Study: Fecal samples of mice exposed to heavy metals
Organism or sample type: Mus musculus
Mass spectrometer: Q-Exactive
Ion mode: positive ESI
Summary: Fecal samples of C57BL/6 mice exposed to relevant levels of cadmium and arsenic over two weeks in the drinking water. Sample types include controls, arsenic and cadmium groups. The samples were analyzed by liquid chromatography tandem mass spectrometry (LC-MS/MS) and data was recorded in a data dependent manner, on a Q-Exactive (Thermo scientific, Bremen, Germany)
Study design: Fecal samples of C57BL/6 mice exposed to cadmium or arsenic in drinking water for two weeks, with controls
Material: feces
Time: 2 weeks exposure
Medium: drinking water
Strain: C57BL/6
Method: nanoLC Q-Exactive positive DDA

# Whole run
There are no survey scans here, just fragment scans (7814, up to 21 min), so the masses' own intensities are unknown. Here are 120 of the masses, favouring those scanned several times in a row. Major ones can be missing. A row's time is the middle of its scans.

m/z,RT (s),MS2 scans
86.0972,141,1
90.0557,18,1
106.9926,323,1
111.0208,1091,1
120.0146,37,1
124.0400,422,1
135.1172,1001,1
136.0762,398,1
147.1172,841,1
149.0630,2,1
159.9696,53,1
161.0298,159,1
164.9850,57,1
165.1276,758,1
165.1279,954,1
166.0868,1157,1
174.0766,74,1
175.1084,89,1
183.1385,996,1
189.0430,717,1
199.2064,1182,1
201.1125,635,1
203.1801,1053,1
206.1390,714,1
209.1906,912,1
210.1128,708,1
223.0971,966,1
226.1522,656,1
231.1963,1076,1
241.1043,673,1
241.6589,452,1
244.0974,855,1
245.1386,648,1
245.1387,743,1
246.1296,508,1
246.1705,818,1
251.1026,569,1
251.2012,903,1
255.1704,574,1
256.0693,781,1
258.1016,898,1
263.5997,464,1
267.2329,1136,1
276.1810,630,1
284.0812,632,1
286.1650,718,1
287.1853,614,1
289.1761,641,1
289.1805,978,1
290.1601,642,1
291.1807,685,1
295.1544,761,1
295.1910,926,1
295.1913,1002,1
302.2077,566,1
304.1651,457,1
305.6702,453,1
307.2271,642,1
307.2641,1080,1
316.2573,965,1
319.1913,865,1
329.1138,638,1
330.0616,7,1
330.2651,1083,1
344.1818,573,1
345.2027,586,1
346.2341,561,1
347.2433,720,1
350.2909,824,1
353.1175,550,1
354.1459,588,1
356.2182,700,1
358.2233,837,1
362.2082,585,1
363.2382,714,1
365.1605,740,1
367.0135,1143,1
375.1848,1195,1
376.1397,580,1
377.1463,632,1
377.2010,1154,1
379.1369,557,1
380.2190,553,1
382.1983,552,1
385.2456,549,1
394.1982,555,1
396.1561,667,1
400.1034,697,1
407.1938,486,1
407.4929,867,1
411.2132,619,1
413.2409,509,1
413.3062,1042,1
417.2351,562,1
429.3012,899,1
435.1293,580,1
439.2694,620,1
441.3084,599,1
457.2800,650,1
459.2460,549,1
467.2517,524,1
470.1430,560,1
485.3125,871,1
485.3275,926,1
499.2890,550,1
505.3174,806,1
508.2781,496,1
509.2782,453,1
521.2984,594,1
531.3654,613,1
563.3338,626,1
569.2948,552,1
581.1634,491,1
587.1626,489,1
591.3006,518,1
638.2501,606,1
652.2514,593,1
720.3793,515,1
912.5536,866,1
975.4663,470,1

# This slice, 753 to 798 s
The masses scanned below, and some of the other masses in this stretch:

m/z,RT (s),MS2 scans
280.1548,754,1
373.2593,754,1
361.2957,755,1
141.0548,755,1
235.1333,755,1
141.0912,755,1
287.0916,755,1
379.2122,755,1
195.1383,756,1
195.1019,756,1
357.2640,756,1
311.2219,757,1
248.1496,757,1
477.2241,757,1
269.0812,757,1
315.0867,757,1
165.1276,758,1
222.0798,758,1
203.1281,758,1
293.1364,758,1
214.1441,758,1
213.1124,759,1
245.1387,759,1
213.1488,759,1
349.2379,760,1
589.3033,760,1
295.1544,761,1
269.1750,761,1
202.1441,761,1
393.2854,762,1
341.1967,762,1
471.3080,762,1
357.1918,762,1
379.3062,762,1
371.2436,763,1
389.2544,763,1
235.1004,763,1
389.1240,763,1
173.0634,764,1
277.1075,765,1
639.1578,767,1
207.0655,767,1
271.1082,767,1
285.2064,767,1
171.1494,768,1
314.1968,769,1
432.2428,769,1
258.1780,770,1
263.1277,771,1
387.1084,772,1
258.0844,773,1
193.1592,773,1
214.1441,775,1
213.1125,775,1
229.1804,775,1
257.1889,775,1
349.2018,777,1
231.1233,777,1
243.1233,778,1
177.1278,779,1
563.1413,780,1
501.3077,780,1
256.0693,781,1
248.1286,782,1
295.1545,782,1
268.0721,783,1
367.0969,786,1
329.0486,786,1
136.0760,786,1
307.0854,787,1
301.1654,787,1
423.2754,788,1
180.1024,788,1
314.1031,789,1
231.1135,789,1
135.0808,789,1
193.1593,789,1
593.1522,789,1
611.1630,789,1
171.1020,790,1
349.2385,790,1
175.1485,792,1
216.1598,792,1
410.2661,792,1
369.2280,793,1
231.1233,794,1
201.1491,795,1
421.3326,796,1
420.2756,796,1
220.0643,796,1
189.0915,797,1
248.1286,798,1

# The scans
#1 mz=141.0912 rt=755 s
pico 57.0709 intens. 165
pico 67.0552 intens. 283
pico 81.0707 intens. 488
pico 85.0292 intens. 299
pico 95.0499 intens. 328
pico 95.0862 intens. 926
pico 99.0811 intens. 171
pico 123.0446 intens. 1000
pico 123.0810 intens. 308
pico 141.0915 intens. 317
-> Composition C8H13O2+; not identified further.
Ranked candidates for C8H14O3 [M+H-H2O]+:
4-keto-n-caprylic acid, CCCCC(=O)CCC(=O)O: 0.10
something else: 0.90
Peak formulas, by exact mass:
57.0709 = C4H9+ (C4H4O2 lost)
67.0552 = C5H7+ (C3H6O2 lost)
81.0707 = C6H9+ (C2H4O2 lost)
85.0292 = C4H5O2+ (C4H8 lost)
95.0499 = C6H7O+ (C2H6O lost)
95.0862 = C7H11+ (CH2O2 lost)
99.0811 = C6H11O+ (C2H2O lost)
123.0810 = C8H11O+ (H2O lost)
141.0915 = C8H13O2+ (precursor)

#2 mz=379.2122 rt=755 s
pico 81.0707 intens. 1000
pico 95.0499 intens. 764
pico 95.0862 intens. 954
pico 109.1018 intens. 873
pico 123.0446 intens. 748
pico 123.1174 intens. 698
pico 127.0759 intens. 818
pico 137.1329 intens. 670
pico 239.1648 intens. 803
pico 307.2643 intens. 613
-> Likely formula C21H30O6 ([M+H]+, ion C21H31O6+).
Peak formulas, by exact mass:
81.0707 = C6H9+
95.0499 = C6H7O+
95.0862 = C7H11+
109.1018 = C8H13+
123.0446 = C7H7O2+
123.1174 = C9H15+
127.0759 = C7H11O2+
137.1329 = C10H17+
239.1648 = C14H23O3+ (C7H8O3 lost)

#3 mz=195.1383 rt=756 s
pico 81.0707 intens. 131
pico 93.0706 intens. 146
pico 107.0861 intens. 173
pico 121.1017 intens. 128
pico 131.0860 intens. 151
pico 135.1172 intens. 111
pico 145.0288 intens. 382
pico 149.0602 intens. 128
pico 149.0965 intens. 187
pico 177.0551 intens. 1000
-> Composition C12H19O2+; not identified further. Much of the strong signal is not assigned to this ion.

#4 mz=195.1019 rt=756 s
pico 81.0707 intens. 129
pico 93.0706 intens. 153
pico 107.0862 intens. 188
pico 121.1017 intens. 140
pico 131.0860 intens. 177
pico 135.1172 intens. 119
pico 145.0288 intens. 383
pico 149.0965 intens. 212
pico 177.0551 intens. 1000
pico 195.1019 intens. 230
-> Likely formula C11H14O3 ([M+H]+, ion C11H15O3+).

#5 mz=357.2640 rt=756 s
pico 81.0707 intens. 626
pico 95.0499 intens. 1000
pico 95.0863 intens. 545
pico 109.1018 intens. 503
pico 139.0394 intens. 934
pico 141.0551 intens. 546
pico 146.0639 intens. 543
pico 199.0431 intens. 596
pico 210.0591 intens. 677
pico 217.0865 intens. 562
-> Likely formula C20H36O5 ([M+H]+, ion C20H37O5+).
Peak formulas, by exact mass:
81.0707 = C6H9+
95.0499 = C6H7O+
95.0863 = C7H11+
109.1018 = C8H13+
139.0394 = C7H7O3+
141.0551 = C7H9O3+

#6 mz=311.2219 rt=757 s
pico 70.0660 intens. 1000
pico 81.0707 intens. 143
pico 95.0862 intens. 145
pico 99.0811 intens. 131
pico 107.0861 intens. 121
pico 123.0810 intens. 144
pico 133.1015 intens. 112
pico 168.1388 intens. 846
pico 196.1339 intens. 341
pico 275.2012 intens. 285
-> Mass differences fit 2 H2O to 275.2012. By mass alone: 133.1015 C10H13+, 107.0861 C8H11+, 99.0811 C6H11O+, 95.0862 C7H11+, 81.0707 C6H9+, 70.0660 C4H8N+.

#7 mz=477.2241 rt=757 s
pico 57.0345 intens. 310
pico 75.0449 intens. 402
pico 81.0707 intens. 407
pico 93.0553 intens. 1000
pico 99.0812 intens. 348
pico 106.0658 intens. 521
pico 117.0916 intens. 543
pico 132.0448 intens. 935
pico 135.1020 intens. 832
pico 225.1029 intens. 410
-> Likely formula C24H32N2O8 ([M+H]+, ion C24H33N2O8+). Likely class: Benzene and substituted derivatives.
Peak formulas, by exact mass:
57.0345 = C3H5O+
75.0449 = C3H7O2+
81.0707 = C6H9+
93.0553 = C3H9O3+
99.0812 = C6H11O+
106.0658 = C7H8N+
117.0916 = C6H13O2+
132.0448 = C8H6NO+
135.1020 = C6H15O3+
225.1029 = C14H13N2O+

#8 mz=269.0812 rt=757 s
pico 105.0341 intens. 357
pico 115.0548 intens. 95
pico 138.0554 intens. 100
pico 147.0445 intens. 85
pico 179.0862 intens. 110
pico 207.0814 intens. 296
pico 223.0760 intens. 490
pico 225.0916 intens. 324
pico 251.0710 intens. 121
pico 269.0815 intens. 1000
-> Mass differences fit H2O to 251.0710, CO2 to 225.0916, CH2O2 to 223.0760. By mass alone: 115.0548 C9H7+. Tentative formulas, best first: C8H17N2O6S+, score 0.11.

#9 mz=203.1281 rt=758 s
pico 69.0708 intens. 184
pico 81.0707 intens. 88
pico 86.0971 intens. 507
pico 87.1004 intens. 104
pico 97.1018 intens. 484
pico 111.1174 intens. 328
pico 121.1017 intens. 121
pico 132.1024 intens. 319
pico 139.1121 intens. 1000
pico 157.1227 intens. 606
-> Mass differences fit CH2O2 to 157.1227, CH2O2 + H2O to 139.1121. By mass alone: 111.1174 C8H15+, 97.1018 C7H13+, 86.0971 C5H12N+, 81.0707 C6H9+, 69.0708 C5H9+.

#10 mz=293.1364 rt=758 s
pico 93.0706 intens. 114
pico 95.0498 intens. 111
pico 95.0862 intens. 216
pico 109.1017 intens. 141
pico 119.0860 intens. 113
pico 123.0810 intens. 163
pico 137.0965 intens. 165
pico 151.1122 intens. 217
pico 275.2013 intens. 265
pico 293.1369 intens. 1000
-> Likely formula C14H22O5 ([M+Na]+, ion C14H22NaO5+).
Peak formulas, by exact mass:
93.0706 = C7H9+
95.0498 = C6H7O+ (C8H15NaO4 lost)
95.0862 = C7H11+ (C7H11NaO5 lost)
109.1017 = C8H13+ (C6H9NaO5 lost)
119.0860 = C9H11+ (C5H11NaO5 lost)
123.0810 = C8H11O+ (C6H11NaO4 lost)
137.0965 = C9H13O+ (C5H9NaO4 lost)
151.1122 = C10H15O+ (C4H7NaO4 lost)
293.1369 = C14H22NaO5+ (precursor)

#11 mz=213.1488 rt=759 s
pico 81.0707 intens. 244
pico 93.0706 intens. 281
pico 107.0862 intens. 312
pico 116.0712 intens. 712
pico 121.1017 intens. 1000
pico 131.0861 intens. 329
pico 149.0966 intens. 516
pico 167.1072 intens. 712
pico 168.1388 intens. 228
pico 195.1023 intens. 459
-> Mass differences fit C2H6O to 167.1072. By mass alone: 121.1017 C9H13+, 107.0862 C8H11+, 93.0706 C7H9+, 81.0707 C6H9+.

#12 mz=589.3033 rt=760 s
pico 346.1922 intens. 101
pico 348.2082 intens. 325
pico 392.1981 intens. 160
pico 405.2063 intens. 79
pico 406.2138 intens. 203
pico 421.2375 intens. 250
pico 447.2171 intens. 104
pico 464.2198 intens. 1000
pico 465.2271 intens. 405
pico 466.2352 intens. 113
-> Likely formula C33H40N4O6 ([M+H]+, ion C33H41N4O6+). Likely class: Tetrapyrroles and derivatives.
Ranked candidates for C33H40N4O6 [M+H]+:
CC=C1C(=CC2=NC(=Cc3[nH]c(CC4NC(=O)C(CC)=C4C)c(C)c3CCC(=O)O)C(CCC(=O)O)=C2C)NC(=O)C1C (in silico): 0.13
something else: 0.87
Peak formulas, by exact mass:
346.1922 = C22H24N3O+
348.2082 = C22H26N3O+
392.1981 = C23H26N3O3+ (C10H15NO3 lost)
406.2138 = C24H28N3O3+ (C9H13NO3 lost)
421.2375 = C22H33N2O6+ (C11H8N2 lost)
464.2198 = C26H30N3O5+ (C7H11NO lost)
465.2271 = C26H31N3O5+•
466.2352 = C26H32N3O5+ (C7H9NO lost)

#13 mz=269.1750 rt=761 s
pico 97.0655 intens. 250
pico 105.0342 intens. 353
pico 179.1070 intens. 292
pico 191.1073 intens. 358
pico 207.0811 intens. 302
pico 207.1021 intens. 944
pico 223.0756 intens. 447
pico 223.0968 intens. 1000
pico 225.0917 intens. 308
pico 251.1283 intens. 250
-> Likely formula C15H24O4 ([M+H]+, ion C15H25O4+).
Peak formulas, by exact mass:
97.0655 = C6H9O+ (C9H16O3 lost)
105.0342 = C7H5O+
179.1070 = C11H15O2+ (C4H10O2 lost)
191.1073 = C12H15O2+
207.1021 = C12H15O3+

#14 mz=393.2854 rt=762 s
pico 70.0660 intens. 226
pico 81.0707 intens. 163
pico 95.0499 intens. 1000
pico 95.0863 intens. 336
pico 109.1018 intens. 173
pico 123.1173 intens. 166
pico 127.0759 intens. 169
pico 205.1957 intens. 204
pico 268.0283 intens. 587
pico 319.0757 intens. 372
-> By mass alone: 123.1173 C9H15+, 109.1018 C8H13+, 95.0863 C7H11+, 95.0499 C6H7O+, 81.0707 C6H9+, 70.0660 C4H8N+.

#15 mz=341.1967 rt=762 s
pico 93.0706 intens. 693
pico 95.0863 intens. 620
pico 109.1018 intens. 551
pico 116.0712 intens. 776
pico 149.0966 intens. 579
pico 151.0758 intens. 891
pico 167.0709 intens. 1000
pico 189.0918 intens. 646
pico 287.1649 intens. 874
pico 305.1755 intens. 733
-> Mass differences fit 2 H2O to 305.1755, 3 H2O to 287.1649. By mass alone: 116.0712 C5H10NO2+, 109.1018 C8H13+, 95.0863 C7H11+, 93.0706 C7H9+.

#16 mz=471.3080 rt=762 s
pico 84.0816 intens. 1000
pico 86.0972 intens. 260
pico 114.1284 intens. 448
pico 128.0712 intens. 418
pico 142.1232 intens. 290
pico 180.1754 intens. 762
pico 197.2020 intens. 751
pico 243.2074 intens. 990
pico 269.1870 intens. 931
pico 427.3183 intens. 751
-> Mass differences fit CO2 to 427.3183. By mass alone: 114.1284 C7H16N+, 86.0972 C5H12N+, 84.0816 C5H10N+. Tentative formulas, best first: C24H43N2O7+, score 0.39.

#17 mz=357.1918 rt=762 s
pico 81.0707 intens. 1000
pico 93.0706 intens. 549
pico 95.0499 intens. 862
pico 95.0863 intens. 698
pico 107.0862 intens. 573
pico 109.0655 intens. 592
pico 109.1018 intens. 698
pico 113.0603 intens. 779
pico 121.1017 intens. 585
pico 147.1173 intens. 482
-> Tentative composition C18H29O7+. The call may need more than this one scan.
Peak formulas, by exact mass:
81.0707 = C6H9+
93.0706 = C7H9+
95.0499 = C6H7O+
95.0863 = C7H11+
107.0862 = C8H11+
109.0655 = C7H9O+
109.1018 = C8H13+
113.0603 = C6H9O2+
121.1017 = C9H13+
147.1173 = C11H15+

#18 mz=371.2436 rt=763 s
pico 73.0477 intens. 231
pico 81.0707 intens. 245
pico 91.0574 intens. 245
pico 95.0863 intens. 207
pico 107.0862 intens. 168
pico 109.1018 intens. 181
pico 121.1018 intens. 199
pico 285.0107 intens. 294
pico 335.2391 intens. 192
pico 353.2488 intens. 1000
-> Tentative composition C20H35O6+. This ion alone may not settle the call.
Peak formulas, by exact mass:
81.0707 = C6H9+
95.0863 = C7H11+
107.0862 = C8H11+
109.1018 = C8H13+
121.1018 = C9H13+

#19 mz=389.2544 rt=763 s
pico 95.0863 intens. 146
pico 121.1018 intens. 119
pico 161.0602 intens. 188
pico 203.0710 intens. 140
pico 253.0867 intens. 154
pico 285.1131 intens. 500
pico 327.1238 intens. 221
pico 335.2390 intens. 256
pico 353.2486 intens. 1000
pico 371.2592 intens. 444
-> By mass alone: 121.1018 C9H13+, 95.0863 C7H11+.

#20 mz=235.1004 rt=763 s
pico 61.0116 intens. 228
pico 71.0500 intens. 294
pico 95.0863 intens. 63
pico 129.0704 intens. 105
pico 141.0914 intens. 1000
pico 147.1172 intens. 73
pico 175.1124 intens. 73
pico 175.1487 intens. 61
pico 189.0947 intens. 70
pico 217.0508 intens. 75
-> Tentative composition C10H19O4S+.
Peak formulas, by exact mass:
61.0116 = C2H5S+ (C8H14O4 lost)
71.0500 = C4H7O+ (C6H12O3S lost)
95.0863 = C7H11+ (C3H8O4S lost)
129.0704 = C10H9+
141.0914 = C8H13O2+ (C2H6O2S lost)
189.0947 = C9H17O2S+ (CH2O2 lost)

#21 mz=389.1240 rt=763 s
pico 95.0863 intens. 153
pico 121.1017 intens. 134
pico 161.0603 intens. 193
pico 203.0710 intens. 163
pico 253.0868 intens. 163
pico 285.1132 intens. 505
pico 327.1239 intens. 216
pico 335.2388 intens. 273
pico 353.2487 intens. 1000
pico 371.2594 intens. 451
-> Likely formula C20H20O8 ([M+H]+, ion C20H21O8+). Much of the strong signal is not assigned to this ion.

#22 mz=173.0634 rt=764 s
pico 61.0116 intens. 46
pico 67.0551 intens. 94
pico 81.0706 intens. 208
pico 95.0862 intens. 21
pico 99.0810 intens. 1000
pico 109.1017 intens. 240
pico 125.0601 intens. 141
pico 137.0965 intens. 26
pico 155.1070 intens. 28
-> Tentative composition C8H13O2S+.
Peak formulas, by exact mass:
61.0116 = C2H5S+ (C6H8O2 lost)
67.0551 = C5H7+ (C3H6O2S lost)
81.0706 = C6H9+ (C2H4O2S lost)
99.0810 = C6H11O+ (C2H2OS lost)
109.1017 = C8H13+ (O2S lost)
125.0601 = C7H9O2+ (CH4S lost)

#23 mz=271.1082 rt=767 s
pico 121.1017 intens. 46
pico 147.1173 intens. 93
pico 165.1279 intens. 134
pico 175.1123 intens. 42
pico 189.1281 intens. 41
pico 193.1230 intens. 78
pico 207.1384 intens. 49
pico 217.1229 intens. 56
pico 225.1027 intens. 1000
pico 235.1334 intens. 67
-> Likely formula C15H14N2O3 ([M+H]+, ion C15H15N2O3+).
Peak formulas, by exact mass:
175.1123 = C12H15O+ (C3N2O2 lost)
225.1027 = C14H13N2O+ (CH2O2 lost)

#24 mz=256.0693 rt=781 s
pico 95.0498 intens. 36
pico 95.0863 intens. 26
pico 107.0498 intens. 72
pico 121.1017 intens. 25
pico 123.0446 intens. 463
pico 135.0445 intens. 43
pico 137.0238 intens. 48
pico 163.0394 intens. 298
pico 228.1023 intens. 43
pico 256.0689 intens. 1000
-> By mass alone: 107.0498 C7H7O+, 95.0498 C6H7O+.

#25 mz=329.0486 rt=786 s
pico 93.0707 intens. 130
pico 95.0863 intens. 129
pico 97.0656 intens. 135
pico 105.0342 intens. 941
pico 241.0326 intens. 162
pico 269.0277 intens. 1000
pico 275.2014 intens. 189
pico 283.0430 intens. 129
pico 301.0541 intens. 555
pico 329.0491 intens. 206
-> Mass differences fit CO to 301.0541, CH2O2 to 283.0430, C2H4O2 to 269.0277. By mass alone: 97.0656 C6H9O+, 95.0863 C7H11+, 93.0707 C7H9+. Tentative formulas, best first: C17H13O5S+, score 0.41.

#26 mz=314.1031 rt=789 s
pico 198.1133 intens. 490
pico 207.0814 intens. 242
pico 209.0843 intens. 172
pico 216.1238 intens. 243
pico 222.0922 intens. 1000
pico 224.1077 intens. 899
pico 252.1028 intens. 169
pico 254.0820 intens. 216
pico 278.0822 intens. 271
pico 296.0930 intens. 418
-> Tentatively 2-(2,3-dimethyl-N-oxaloanilino)benzoic acid, Cc1cccc(N(C(=O)C(=O)O)c2ccccc2C(=O)O)c1C (C17H15NO5, [M+H]+).
Ranked candidates for C17H15NO5 [M+H]+:
2-(2,3-dimethyl-N-oxaloanilino)benzoic acid, Cc1cccc(N(C(=O)C(=O)O)c2ccccc2C(=O)O)c1C: 0.60
2-(2-ethyl-N-oxaloanilino)benzoic acid, CCc1ccccc1N(C(=O)C(=O)O)c1ccccc1C(=O)O: 0.08
something else: 0.32
Peak formulas, by exact mass:
207.0814 = C15H11O+ (C2H5NO4 lost)
209.0843 = C14H11NO+•
222.0922 = C15H12NO+ (C2H4O4 lost)
224.1077 = C15H14NO+ (C2H2O4 lost)
252.1028 = C16H14NO2+ (CH2O3 lost)
254.0820 = C15H12NO3+ (C2H4O2 lost)
278.0822 = C17H12NO3+ (2 H2O lost)
296.0930 = C17H14NO4+ (H2O lost)

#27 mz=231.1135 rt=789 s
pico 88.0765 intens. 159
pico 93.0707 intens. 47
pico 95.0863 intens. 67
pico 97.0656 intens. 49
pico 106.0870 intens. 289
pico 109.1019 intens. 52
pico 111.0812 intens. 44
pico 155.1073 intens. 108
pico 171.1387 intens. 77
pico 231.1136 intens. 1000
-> Tentative composition C13H15N2O2+.

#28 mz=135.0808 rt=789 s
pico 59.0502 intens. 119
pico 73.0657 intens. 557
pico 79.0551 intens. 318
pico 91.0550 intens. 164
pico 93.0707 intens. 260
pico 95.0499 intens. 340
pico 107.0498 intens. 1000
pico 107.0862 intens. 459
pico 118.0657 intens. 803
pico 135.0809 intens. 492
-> Composition C9H11O+; not identified further.
Peak formulas, by exact mass:
59.0502 = C3H7O+ (C6H4 lost)
79.0551 = C6H7+ (C3H4O lost)
91.0550 = C7H7+ (C2H4O lost)
93.0707 = C7H9+ (C2H2O lost)
95.0499 = C6H7O+ (C3H4 lost)
107.0498 = C7H7O+ (C2H4 lost)
107.0862 = C8H11+ (CO lost)
135.0809 = C9H11O+ (precursor)

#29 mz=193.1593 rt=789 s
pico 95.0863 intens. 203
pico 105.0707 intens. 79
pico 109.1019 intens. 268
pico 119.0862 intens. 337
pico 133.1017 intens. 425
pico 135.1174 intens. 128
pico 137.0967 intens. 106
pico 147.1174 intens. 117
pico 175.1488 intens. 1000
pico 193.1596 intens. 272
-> Composition C13H21O+; not identified further.
Peak formulas, by exact mass:
95.0863 = C7H11+ (C6H10O lost)
105.0707 = C8H9+ (C5H12O lost)
109.1019 = C8H13+ (C5H8O lost)
119.0862 = C9H11+ (C4H10O lost)
133.1017 = C10H13+ (C3H8O lost)
135.1174 = C10H15+ (C3H6O lost)
137.0967 = C9H13O+ (C4H8 lost)
147.1174 = C11H15+ (C2H6O lost)
175.1488 = C13H19+ (H2O lost)
193.1596 = C13H21O+ (precursor)

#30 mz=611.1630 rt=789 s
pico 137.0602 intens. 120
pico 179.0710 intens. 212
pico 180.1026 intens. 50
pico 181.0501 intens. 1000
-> Composition C27H31O16+; not identified further. Likely class: Tannins.
Peak formulas, by exact mass:
137.0602 = C8H9O2+
179.0710 = C10H11O3+
181.0501 = C9H9O4+

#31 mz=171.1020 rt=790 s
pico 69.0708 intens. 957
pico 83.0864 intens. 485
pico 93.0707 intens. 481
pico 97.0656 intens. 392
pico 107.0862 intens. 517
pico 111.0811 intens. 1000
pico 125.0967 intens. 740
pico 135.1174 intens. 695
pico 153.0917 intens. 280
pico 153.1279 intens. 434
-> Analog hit: FA 13:1;O2 | [M+H-H2O]+ | delta -56.0626 | -C4H8. That gives C9H15O3+. Treat the relationship as a lead only.
Peak formulas, by exact mass:
69.0708 = C5H9+ (C4H6O3 lost)
83.0864 = C6H11+ (C3H4O3 lost)
93.0707 = C7H9+ (C2H6O3 lost)
97.0656 = C6H9O+ (C3H6O2 lost)
107.0862 = C8H11+ (CH2O2 + H2O lost)
111.0811 = C7H11O+ (C2H4O2 lost)
125.0967 = C8H13O+ (CH2O2 lost)

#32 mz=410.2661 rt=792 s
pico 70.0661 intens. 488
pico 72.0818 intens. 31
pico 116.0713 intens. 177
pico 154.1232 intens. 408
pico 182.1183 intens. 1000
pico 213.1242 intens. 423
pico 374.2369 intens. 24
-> Likely formula C21H35N3O5 ([M+H]+, ion C21H36N3O5+). Likely class: Polypeptides.
Peak formulas, by exact mass:
70.0661 = C4H8N+
116.0713 = C5H10NO2+
154.1232 = C9H16NO+
182.1183 = C10H16NO2+
213.1242 = C10H17N2O3+ (C11H19NO2 lost)

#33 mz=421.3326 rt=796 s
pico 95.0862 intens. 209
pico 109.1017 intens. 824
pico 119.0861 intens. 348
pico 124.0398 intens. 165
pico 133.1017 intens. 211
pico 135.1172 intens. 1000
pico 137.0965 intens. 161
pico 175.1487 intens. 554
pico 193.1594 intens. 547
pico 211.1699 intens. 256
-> Composition C26H45O4+; not identified further.
Peak formulas, by exact mass:
95.0862 = C7H11+
109.1017 = C8H13+
119.0861 = C9H11+
133.1017 = C10H13+
135.1172 = C10H15+
137.0965 = C9H13O+
175.1487 = C13H19+
193.1594 = C13H21O+
211.1699 = C13H23O2+

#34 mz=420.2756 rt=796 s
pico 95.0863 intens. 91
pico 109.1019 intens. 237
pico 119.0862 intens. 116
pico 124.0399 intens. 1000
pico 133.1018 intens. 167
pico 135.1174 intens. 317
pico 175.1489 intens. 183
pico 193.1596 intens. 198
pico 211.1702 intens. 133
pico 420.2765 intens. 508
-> The ion is best explained as C24H38NO5+.
Peak formulas, by exact mass:
95.0863 = C7H11+
109.1019 = C8H13+
119.0862 = C9H11+
133.1018 = C10H13+
135.1174 = C10H15+
175.1489 = C13H19+
193.1596 = C13H21O+
211.1702 = C13H23O2+
420.2765 = C24H38NO5+ (precursor)

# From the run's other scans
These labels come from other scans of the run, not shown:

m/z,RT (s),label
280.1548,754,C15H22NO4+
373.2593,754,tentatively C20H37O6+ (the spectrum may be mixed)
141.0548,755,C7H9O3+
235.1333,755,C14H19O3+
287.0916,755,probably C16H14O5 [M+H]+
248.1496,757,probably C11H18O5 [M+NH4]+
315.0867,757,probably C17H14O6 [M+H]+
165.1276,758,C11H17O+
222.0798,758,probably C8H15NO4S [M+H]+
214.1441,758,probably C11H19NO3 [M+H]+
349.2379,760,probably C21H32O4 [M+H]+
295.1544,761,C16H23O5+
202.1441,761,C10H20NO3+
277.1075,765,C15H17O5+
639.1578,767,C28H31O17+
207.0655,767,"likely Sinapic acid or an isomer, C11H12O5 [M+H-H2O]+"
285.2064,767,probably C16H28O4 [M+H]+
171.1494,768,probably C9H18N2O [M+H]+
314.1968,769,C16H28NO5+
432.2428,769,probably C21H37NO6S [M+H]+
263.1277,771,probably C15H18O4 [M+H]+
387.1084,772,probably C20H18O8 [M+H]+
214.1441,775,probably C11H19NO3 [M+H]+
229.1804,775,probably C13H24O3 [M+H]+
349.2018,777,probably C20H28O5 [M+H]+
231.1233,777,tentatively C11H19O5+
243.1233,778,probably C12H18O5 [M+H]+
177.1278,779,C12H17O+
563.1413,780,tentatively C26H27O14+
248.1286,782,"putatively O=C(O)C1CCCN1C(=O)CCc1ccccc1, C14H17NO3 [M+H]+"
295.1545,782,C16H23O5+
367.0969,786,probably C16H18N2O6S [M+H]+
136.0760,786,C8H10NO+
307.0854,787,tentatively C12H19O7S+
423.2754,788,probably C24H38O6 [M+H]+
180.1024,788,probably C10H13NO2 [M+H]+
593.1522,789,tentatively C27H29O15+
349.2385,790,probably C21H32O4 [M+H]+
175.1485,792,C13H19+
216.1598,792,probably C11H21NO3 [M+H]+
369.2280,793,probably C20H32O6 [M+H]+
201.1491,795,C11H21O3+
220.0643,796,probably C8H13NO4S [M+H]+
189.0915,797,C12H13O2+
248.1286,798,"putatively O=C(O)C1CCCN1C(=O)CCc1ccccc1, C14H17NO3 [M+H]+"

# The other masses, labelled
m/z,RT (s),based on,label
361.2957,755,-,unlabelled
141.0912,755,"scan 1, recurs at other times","C8H13O2+ (perhaps background, or a peak's tail)"
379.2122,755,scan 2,probably C21H30O6 [M+H]+
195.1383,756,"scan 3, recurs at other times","probably C12H19O2+ (the spectrum may be mixed) (perhaps background, or a peak's tail)"
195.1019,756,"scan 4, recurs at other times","probably C11H14O3 [M+H]+ (perhaps background, or a peak's tail)"
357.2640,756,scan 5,probably C20H36O5 [M+H]+
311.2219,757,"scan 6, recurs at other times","unlabelled (perhaps background, or a peak's tail)"
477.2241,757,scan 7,probably C24H32N2O8 [M+H]+
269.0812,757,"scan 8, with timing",probably [M+H-H2O]+ of the molecule that gives 287.0916 (C16H14O5)
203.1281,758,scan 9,unlabelled
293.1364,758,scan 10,probably C14H22O5 [M+Na]+
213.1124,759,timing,probably [M+H-H2O]+ of the molecule that gives 248.1496 (C11H18O5)
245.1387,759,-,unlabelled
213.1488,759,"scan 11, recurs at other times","unlabelled (perhaps background, or a peak's tail)"
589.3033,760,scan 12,probably C33H40N4O6 [M+H]+
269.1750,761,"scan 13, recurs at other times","probably C15H24O4 [M+H]+ (perhaps background, or a peak's tail)"
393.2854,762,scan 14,unlabelled
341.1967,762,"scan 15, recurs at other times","unlabelled (perhaps background, or a peak's tail)"
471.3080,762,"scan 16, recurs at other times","unlabelled (perhaps background, or a peak's tail)"
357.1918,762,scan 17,tentatively C18H29O7+
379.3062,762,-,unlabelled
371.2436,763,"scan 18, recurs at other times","tentatively C20H35O6+ (perhaps background, or a peak's tail)"
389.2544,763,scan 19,unlabelled
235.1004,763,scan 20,tentatively C10H19O4S+
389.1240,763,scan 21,probably C20H20O8 [M+H]+ (the spectrum may be mixed)
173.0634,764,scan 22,tentatively C8H13O2S+
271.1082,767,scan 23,probably C15H14N2O3 [M+H]+
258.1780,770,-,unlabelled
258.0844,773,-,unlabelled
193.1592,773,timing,probably [M+H-2H2O]+ of the molecule that gives 229.1804 (C13H24O3)
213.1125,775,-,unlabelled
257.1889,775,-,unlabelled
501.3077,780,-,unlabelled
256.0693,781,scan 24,unlabelled
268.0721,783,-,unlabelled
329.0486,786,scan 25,unlabelled
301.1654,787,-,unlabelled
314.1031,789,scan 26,"tentatively 2-(2,3-dimethyl-N-oxaloanilino)benzoic acid, C17H15NO5 [M+H]+"
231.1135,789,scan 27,tentatively C13H15N2O2+
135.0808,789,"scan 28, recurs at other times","C9H11O+ (perhaps background, or a peak's tail)"
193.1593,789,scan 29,C13H21O+
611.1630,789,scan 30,C27H31O16+
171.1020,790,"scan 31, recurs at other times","C9H15O3+ (perhaps background, or a peak's tail)"
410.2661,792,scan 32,probably C21H35N3O5 [M+H]+
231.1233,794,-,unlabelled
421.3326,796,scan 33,C26H45O4+
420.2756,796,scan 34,C24H38NO5+

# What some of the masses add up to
- At 755 s, 2 masses probably come from one molecule, C16H14O5: 287.0916 [M+H]+ and 269.0812 [M+H-H2O]+.
- At 757 s, 2 masses probably come from one molecule, C11H18O5: 248.1496 [M+NH4]+ and 213.1124 [M+H-H2O]+.
- At 775 s, 2 masses probably come from one molecule, C13H24O3: 229.1804 [M+H]+ and 193.1592 [M+H-2H2O]+.